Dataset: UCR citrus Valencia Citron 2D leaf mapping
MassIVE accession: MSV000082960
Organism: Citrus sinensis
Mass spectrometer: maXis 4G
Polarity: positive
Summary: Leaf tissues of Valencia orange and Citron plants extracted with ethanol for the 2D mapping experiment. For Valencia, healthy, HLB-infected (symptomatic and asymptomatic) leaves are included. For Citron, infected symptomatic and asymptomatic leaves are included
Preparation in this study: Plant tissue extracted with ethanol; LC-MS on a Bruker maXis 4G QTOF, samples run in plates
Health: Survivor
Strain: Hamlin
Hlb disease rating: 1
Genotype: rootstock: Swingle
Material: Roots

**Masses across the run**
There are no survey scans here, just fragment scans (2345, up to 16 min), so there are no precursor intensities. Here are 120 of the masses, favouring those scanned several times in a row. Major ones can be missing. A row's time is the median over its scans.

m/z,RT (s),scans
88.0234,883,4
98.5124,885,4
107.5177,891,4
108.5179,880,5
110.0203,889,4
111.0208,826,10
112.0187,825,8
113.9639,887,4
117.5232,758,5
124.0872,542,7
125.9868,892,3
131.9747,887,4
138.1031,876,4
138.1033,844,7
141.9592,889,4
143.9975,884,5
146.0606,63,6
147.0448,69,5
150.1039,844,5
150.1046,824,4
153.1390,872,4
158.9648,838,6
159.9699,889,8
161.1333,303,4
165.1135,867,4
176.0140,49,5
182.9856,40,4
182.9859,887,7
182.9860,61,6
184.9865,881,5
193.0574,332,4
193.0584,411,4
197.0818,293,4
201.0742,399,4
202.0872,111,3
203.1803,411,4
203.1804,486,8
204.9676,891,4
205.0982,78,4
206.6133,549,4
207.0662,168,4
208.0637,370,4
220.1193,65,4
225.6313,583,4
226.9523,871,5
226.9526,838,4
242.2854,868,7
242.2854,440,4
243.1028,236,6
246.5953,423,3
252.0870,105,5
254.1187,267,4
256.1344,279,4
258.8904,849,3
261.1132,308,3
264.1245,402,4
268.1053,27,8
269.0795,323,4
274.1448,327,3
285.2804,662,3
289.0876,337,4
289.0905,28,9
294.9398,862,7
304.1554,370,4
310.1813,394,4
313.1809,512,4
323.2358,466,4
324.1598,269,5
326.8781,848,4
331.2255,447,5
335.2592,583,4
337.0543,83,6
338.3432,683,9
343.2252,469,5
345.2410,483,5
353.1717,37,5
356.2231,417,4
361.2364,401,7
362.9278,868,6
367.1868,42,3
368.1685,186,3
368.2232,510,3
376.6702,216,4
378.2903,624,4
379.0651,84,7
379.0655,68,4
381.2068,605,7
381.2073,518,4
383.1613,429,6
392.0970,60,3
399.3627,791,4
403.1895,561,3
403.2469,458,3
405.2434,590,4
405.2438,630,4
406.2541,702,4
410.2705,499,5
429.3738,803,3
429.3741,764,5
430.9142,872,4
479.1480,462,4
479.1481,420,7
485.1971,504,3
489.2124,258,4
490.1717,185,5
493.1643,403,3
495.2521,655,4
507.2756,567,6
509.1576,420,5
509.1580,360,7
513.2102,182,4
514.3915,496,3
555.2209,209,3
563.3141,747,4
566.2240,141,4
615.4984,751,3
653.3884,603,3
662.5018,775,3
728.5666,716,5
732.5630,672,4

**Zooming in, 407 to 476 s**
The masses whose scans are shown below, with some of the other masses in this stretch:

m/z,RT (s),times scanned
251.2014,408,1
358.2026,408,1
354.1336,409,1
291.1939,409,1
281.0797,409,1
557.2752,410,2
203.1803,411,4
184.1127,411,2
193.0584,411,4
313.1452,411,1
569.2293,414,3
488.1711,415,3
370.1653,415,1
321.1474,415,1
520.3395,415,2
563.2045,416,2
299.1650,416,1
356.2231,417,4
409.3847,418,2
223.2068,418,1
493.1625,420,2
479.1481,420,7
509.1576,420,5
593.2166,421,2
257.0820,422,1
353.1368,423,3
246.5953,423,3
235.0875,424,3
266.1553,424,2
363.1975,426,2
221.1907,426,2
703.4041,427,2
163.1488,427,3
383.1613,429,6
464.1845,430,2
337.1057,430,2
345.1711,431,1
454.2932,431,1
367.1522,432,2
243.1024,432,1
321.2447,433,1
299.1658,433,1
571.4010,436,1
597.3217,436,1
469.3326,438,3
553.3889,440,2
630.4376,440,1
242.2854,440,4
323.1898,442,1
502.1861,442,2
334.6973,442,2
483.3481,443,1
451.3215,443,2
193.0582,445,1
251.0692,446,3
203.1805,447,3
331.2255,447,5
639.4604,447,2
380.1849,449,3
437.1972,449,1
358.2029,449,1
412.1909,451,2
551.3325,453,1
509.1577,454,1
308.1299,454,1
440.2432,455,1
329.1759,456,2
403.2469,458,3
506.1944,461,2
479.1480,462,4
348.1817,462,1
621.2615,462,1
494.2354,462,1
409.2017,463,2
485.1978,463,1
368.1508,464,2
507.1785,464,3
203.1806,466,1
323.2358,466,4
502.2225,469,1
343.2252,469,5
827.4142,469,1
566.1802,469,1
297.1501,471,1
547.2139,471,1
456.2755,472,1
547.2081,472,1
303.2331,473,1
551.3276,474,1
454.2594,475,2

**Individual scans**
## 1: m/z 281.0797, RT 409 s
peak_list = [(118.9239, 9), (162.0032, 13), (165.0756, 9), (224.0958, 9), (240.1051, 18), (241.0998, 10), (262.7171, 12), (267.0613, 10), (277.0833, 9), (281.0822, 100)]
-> Ion formula probably C15H14NaO4+. Another ion of the same compound would help confirm this.

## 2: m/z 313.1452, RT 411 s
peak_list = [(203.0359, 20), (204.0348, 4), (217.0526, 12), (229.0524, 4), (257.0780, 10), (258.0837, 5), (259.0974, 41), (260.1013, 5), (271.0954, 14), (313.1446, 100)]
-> Peaks explained: 259.0974 C15H15O4+, 203.0359 C11H7O4+. The ion is C19H21O4+.

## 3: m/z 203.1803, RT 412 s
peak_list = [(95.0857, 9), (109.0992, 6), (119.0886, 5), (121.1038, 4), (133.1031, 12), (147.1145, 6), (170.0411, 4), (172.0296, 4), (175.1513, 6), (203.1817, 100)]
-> Ion formula probably C15H23+.

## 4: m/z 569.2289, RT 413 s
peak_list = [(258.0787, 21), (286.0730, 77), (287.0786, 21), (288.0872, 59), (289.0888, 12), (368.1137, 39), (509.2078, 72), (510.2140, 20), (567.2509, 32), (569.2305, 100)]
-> Precursor loses C2H4O2 to 509.2078. Assigned product ions: 509.2078 C31H29N2O5+, 368.1137 C20H18NO6+, 288.0872 C15H14NO5+, 286.0730 C15H12NO5+, 258.0787 C14H12NO4+. Ion formula probably C33H33N2O7+.

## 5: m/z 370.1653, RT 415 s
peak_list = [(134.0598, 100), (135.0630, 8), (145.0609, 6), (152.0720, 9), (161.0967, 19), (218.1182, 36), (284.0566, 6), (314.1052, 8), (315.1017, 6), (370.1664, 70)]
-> The ion is C21H24NO5+.

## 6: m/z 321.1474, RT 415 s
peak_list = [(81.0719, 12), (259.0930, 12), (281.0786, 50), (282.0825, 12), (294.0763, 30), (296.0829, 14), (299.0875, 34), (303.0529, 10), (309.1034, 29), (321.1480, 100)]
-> The ion is C19H22NaO3+. Another ion of the same compound would help confirm this. Some main peaks are unassigned, so the spectrum may be mixed.

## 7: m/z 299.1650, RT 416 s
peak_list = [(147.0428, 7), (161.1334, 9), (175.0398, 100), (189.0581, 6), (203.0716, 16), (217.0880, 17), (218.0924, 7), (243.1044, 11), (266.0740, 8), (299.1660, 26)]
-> Precursor loses C4H8 to 243.1044. C19H23O3+; most likely C19H22O3 as [M+H]+. No structure assigned. This scan alone may not settle the call.
Possible structures for C19H22O3 [M+H]+ (probability): ostruthin, CC(C)=CCCC(C)=CCc1cc2ccc(=O)oc2cc1O (23%); 7-(3-methylbut-2-enoxy)-6-(3-methylbut-2-enyl)chromen-2-one, CC(C)=CCOc1cc2oc(=O)ccc2cc1CC=C(C)C (4%); 8-(3',3'-dimethylallyl)-7-(3',3'-dimethylallyloxy)coumarin, CC(C)=CCOc1ccc2ccc(=O)oc2c1CC=C(C)C (4%); not listed (69%)

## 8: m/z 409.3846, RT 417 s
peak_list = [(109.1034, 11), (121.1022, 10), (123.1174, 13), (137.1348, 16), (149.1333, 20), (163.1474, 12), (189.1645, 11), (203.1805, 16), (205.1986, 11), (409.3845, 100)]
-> Ion formula probably C30H49+.

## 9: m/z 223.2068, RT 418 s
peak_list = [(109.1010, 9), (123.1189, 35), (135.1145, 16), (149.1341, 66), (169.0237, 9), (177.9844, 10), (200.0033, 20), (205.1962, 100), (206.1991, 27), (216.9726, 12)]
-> Precursor loses H2O to 205.1962. The ion is C15H27O+. This scan alone may not settle the call.
Possible structures for C15H26O [M+H]+ (probability): Patchoulol, CC1CCC2(O)C(C)(C)C3CCC2(C)C1C3 (8%); 2,3,5,9-tetramethyltricyclo[6.3.0.01,5]undecan-2-ol, CC1CCC23C1CCC2(C)CC(C)C3(C)O (7%); not listed (85%)

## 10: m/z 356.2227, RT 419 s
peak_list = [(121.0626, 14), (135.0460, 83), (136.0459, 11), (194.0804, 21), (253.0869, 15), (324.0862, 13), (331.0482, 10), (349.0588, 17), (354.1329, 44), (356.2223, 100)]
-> Assigned product ions: 194.0804 C10H12NO3+, 135.0460 C8H7O2+. Ion formula probably C22H30NO3+.

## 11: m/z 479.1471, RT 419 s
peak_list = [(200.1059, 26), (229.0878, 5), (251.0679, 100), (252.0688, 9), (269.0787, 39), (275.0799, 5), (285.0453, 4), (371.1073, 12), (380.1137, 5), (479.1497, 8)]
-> The ion is C28H24NaO6+. This scan alone may not settle the call.

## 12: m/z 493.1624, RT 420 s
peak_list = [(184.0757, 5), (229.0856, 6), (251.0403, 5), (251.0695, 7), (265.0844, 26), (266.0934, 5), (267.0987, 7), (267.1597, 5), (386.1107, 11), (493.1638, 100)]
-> C29H26NaO6+; most likely C29H26O6 as [M+Na]+. No structure assigned. This scan alone may not settle the call.

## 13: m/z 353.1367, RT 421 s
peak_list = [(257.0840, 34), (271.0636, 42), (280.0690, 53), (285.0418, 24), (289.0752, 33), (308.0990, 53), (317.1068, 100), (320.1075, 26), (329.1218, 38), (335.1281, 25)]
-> Precursor loses H2O to 335.1281. Ion formula probably C21H21O5+. This scan alone may not settle the call. Some main peaks are unassigned, so the spectrum may be mixed.

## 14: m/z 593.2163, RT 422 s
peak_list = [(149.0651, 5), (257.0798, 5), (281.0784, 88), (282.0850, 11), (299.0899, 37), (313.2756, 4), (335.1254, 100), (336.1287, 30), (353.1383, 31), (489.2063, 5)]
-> C34H34NaO8+; most likely C34H34O8 as [M+Na]+. No structure assigned.

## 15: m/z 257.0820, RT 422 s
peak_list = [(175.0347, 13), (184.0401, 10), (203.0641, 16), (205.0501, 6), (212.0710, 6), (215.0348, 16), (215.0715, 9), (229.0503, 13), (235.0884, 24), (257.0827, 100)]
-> Precursor loses C2H4 to 229.0503, C2H2O to 215.0715, C3H6 to 215.0348. The ion is C15H13O4+.

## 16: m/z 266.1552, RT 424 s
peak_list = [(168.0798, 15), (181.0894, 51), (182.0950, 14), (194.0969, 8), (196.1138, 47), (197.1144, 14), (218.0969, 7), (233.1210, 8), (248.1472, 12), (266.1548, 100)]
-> Fragments: 218.0969 C16H12N+, 196.1138 C14H14N+, 194.0969 C14H12N+. The ion is C18H20NO+.

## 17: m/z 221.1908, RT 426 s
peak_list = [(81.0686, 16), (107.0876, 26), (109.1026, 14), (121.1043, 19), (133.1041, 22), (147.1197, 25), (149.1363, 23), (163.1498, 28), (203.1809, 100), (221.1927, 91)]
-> The ion is C15H25O+.
Possible structures for C15H24O [M+H]+ (probability): b-Caryophyllene oxide, C=C1CCC2OC2(C)CCC2C1CC2(C)C (11%); not listed (89%)

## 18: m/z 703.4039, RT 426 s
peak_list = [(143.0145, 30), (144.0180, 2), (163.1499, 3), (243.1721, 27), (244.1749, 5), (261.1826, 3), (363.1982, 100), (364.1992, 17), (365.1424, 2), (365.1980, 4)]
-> Ion formula probably C38H64NaO6S2+.

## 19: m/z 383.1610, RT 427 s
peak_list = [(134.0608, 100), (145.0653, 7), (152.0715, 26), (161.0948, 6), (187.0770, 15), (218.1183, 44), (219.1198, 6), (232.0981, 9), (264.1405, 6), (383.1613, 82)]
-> C21H23N2O5+; most likely C21H22N2O5 as [M+H]+. No structure assigned.

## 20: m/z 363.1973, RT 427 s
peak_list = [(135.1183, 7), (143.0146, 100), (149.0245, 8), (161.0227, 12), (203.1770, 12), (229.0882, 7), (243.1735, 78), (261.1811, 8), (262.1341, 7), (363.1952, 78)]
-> Ion formula probably C19H32NaO3S+.

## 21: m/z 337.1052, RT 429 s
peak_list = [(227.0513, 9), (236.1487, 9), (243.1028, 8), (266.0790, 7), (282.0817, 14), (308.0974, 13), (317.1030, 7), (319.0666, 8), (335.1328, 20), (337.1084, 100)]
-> Ion formula probably C18H18NaO5+. Another ion of the same compound would help confirm this.

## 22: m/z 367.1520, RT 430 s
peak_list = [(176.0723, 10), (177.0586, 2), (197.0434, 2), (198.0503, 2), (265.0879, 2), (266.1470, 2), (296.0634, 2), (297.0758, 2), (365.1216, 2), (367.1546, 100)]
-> Ion formula probably C20H24NaO5+. This scan alone may not settle the call.

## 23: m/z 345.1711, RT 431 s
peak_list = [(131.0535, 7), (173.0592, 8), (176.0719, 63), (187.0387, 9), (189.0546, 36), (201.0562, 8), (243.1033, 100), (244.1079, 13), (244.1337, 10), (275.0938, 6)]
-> C20H25O5+; most likely C20H24O5 as [M+H]+. No structure assigned. Likely class: Coumarins and derivatives.
Possible structures for C20H24O5 [M+H]+ (probability): C=C(C)C(COC(=O)CC(C)C)c1c(OC)ccc2ccc(=O)oc12 (7%); COc1ccc2ccc(=O)oc2c1CC=C(C)COC(=O)CC(C)C (5%); not listed (88%)

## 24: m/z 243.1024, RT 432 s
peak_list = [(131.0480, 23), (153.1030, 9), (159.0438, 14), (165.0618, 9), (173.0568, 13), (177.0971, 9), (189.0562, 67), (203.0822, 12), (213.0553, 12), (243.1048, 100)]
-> Assigned ions: 213.0553 C13H9O3+, 189.0562 C11H9O3+, 159.0438 C10H7O2+. The ion is C15H15O3+.

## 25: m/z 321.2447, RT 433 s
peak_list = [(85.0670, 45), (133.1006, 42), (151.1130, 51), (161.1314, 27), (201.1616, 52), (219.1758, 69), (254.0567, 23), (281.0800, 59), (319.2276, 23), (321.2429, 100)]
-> Ion formula probably C20H33O3+. This scan alone may not settle the call.

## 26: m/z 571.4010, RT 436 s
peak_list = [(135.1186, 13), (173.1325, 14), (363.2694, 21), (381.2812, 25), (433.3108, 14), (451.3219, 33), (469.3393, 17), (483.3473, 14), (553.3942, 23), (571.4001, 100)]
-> The ion is C35H55O6+.

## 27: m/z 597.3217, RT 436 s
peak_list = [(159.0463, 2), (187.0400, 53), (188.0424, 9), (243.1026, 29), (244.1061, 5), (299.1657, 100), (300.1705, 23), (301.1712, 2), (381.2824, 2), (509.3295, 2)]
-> The ion is C38H45O6+.

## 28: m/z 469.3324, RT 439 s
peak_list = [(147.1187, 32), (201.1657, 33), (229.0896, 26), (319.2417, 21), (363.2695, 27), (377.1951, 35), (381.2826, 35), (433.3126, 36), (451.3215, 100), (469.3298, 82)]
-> Precursor loses H2O to 451.3215, 2 H2O to 433.3126. Tentatively 11-Anhydro-16-oxoalisol A, CC(CC(O)C(O)C(C)(C)O)C1=C2C=CC3C4(C)CCC(=O)C(C)(C)C4CCC3(C)C2(C)CC1=O or a related isomer (C30H46O5, [M+H-H2O]+). Likely class: Prenol lipids.
Possible structures for C30H46O5 [M+H-H2O]+ (probability): 11-Anhydro-16-oxoalisol A, CC(CC(O)C(O)C(C)(C)O)C1=C2C=CC3C4(C)CCC(=O)C(C)(C)C4CCC3(C)C2(C)CC1=O (40%); not listed (60%)

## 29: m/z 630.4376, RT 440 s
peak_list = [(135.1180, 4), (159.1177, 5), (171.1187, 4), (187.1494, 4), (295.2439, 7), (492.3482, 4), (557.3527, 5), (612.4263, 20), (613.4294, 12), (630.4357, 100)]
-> Precursor loses H2O to 612.4263. Small ions: 159.1177 C12H15+, 135.1180 C10H15+. Tentative formulas, best first: C35H61NNaO7+ 0.16.

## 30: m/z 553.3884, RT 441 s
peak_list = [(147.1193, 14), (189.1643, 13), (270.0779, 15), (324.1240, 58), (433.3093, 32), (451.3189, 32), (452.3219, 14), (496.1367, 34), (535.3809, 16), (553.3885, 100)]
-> Precursor loses H2O to 535.3809. Ion formula probably C35H53O5+. This scan alone may not settle the call.

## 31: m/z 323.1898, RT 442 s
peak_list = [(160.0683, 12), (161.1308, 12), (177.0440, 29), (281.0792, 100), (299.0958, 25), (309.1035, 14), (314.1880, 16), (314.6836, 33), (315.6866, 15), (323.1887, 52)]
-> Unassigned.

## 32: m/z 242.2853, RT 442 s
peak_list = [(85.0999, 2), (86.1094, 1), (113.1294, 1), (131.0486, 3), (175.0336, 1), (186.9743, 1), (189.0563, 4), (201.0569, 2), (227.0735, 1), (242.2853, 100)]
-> Ion formula probably C16H36N+.

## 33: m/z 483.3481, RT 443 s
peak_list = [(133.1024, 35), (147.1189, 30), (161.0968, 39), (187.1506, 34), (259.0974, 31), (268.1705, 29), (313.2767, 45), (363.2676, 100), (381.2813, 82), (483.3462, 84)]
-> Assigned ions: 381.2813 C26H37O2+, 363.2676 C26H35O+, 313.2767 C19H37O3+, 161.0968 C11H13O+. Ion formula probably C31H47O4+.

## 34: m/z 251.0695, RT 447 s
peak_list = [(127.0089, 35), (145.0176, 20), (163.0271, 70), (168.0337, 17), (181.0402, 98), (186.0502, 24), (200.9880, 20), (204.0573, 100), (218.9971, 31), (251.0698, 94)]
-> Ion formula probably C14H12NaO3+. Another ion of the same compound would help confirm this. Some main peaks are unassigned, so the spectrum may be mixed.

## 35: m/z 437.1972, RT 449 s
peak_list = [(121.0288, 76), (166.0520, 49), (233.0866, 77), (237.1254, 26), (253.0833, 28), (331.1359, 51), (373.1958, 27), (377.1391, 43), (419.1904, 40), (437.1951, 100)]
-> Precursor loses H2O to 419.1904.

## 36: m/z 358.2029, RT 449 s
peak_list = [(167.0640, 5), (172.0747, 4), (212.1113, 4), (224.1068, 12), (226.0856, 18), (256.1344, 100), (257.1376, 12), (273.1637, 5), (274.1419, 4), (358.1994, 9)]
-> The ion is C21H28NO4+.

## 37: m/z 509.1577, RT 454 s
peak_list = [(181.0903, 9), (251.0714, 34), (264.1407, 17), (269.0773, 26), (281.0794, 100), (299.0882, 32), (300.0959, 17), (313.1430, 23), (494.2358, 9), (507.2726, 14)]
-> No confident match or formula.

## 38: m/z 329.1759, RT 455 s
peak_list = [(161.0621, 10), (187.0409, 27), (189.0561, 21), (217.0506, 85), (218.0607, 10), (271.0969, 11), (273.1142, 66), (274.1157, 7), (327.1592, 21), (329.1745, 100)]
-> C20H25O4+; most likely C20H24O4 as [M+H]+. No structure assigned.

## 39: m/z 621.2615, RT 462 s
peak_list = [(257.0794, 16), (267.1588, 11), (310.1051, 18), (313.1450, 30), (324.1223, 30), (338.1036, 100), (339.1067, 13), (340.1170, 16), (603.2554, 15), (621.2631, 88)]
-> Precursor loses H2O to 603.2554. Tentative formulas, best first: C25H41N4O14+ 0.09.

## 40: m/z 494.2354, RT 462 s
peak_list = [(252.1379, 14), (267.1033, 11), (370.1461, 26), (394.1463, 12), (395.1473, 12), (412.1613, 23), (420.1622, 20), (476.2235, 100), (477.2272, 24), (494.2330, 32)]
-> Formula only (level 4): C25H28FN7O3, [M+H]+.

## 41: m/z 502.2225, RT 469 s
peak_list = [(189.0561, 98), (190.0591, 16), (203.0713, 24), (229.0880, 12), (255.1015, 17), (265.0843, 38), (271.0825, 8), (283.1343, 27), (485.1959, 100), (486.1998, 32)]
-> Fragment formulas: 485.1959 C30H29O6+, 283.1343 C18H19O3+, 189.0561 C11H9O3+. C30H32NO6+; most likely C30H28O6 as [M+NH4]+. No structure assigned. Likely class: Coumarins and derivatives.

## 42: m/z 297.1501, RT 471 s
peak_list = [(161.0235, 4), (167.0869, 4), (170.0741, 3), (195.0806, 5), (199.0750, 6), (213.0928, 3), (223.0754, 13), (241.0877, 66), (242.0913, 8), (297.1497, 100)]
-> Fragments: 241.0877 C15H13O3+, 223.0754 C15H11O2+, 199.0750 C13H11O2+. The ion is C19H21O3+.
Possible structures for C19H20O3 [M+H]+ (probability): CC(C)=CCc1c2c(cc3ccc(=O)oc13)C=CC(C)(C)O2 (34%); CC(C)=CCc1cc2cc3c(cc2oc1=O)OC(C)(C)C=C3 (10%); not listed (56%)

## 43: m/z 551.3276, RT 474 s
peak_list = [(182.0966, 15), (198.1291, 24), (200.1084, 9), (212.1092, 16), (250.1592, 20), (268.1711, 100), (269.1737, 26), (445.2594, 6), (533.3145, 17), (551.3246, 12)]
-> Tentative formulas, best first: C28H47N4O5S+ 0.10.

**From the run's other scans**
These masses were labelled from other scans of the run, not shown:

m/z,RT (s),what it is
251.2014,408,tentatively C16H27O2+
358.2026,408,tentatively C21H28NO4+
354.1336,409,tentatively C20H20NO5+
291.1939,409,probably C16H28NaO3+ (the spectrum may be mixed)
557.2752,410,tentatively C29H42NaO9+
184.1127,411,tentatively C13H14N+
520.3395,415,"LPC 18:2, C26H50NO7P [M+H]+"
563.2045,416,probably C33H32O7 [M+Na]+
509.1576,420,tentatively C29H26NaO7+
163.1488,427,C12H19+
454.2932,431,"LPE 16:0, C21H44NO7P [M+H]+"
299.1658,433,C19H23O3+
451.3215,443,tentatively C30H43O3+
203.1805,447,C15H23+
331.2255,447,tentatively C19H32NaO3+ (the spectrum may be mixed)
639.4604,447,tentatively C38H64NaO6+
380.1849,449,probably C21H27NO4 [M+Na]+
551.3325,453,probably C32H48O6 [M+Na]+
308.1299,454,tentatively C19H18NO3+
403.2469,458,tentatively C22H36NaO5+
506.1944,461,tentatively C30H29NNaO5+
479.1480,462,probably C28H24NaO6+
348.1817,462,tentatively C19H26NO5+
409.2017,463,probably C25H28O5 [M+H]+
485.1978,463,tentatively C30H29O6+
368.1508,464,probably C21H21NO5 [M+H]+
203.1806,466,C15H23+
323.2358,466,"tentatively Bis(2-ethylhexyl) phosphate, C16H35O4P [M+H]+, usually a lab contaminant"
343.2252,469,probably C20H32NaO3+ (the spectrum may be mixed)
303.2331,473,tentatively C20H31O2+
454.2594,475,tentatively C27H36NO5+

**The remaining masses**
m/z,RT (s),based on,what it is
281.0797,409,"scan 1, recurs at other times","tentatively C15H14NaO4+ (perhaps background, or a peak's tail)"
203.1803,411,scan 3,tentatively C15H23+
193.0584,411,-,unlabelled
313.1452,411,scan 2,C19H21O4+
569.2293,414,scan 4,tentatively C33H33N2O7+
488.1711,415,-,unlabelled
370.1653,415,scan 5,C21H24NO5+
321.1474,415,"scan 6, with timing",probably [M+Na]+ of the molecule that gives 299.1650 (C19H22O3)
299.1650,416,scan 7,probably C19H22O3 [M+H]+
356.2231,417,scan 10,tentatively C22H30NO3+
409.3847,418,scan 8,tentatively C30H49+
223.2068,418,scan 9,probably C15H27O+
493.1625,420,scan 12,probably C29H26O6 [M+Na]+
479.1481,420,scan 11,probably C28H24NaO6+
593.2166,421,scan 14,probably C34H34O8 [M+Na]+
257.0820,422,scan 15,probably C15H13O4+
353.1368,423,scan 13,tentatively C21H21O5+ (the spectrum may be mixed)
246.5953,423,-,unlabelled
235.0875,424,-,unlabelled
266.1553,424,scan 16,C18H20NO+
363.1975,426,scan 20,tentatively C19H32NaO3S+
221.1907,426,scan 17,C15H25O+
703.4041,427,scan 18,tentatively C38H64NaO6S2+
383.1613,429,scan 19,probably C21H22N2O5 [M+H]+
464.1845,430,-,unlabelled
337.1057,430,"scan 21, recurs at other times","tentatively C18H18NaO5+ (perhaps background, or a peak's tail)"
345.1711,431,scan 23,probably C20H24O5 [M+H]+
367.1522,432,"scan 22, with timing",probably [M+Na]+ of the molecule that gives 345.1711 (C20H24O5)
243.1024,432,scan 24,probably C15H15O3+
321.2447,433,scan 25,tentatively C20H33O3+
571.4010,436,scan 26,C35H55O6+
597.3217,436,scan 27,C38H45O6+
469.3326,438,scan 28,"tentatively 11-Anhydro-16-oxoalisol A or an isomer, C30H46O5 [M+H-H2O]+"
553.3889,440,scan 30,tentatively C35H53O5+
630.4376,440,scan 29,unlabelled
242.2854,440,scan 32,tentatively C16H36N+
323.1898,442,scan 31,unlabelled
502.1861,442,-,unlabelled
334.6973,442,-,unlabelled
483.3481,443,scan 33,tentatively C31H47O4+
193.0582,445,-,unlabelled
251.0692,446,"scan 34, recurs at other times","tentatively C14H12NaO3+ (the spectrum may be mixed) (perhaps background, or a peak's tail)"
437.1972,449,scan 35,unlabelled
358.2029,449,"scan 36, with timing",probably [M+H]+ of the molecule that gives 380.1849 (C21H27NO4)
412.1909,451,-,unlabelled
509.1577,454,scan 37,unlabelled
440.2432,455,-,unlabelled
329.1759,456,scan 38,probably C20H24O4 [M+H]+
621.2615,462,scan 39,unlabelled
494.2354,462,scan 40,probably C25H28FN7O3 [M+H]+
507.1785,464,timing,probably [M+Na]+ of the molecule that gives 502.2225 (C30H28O6)
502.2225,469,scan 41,probably C30H28O6 [M+NH4]+
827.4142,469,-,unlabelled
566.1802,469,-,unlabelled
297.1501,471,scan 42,C19H21O3+
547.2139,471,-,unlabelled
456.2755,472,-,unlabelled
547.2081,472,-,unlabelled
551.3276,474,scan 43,unlabelled

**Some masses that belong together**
- At 416 s, 2 masses probably come from one molecule, C19H22O3: 299.1650 [M+H]+ and 321.1474 [M+Na]+.
- At 431 s, 2 masses probably come from one molecule, C20H24O5: 345.1711 [M+H]+ and 367.1522 [M+Na]+.
- At 449 s, 2 masses probably come from one molecule, C21H27NO4: 380.1849 [M+Na]+ and 358.2029 [M+H]+.
- At 469 s, 2 masses probably come from one molecule, C30H28O6: 502.2225 [M+NH4]+ and 507.1785 [M+Na]+.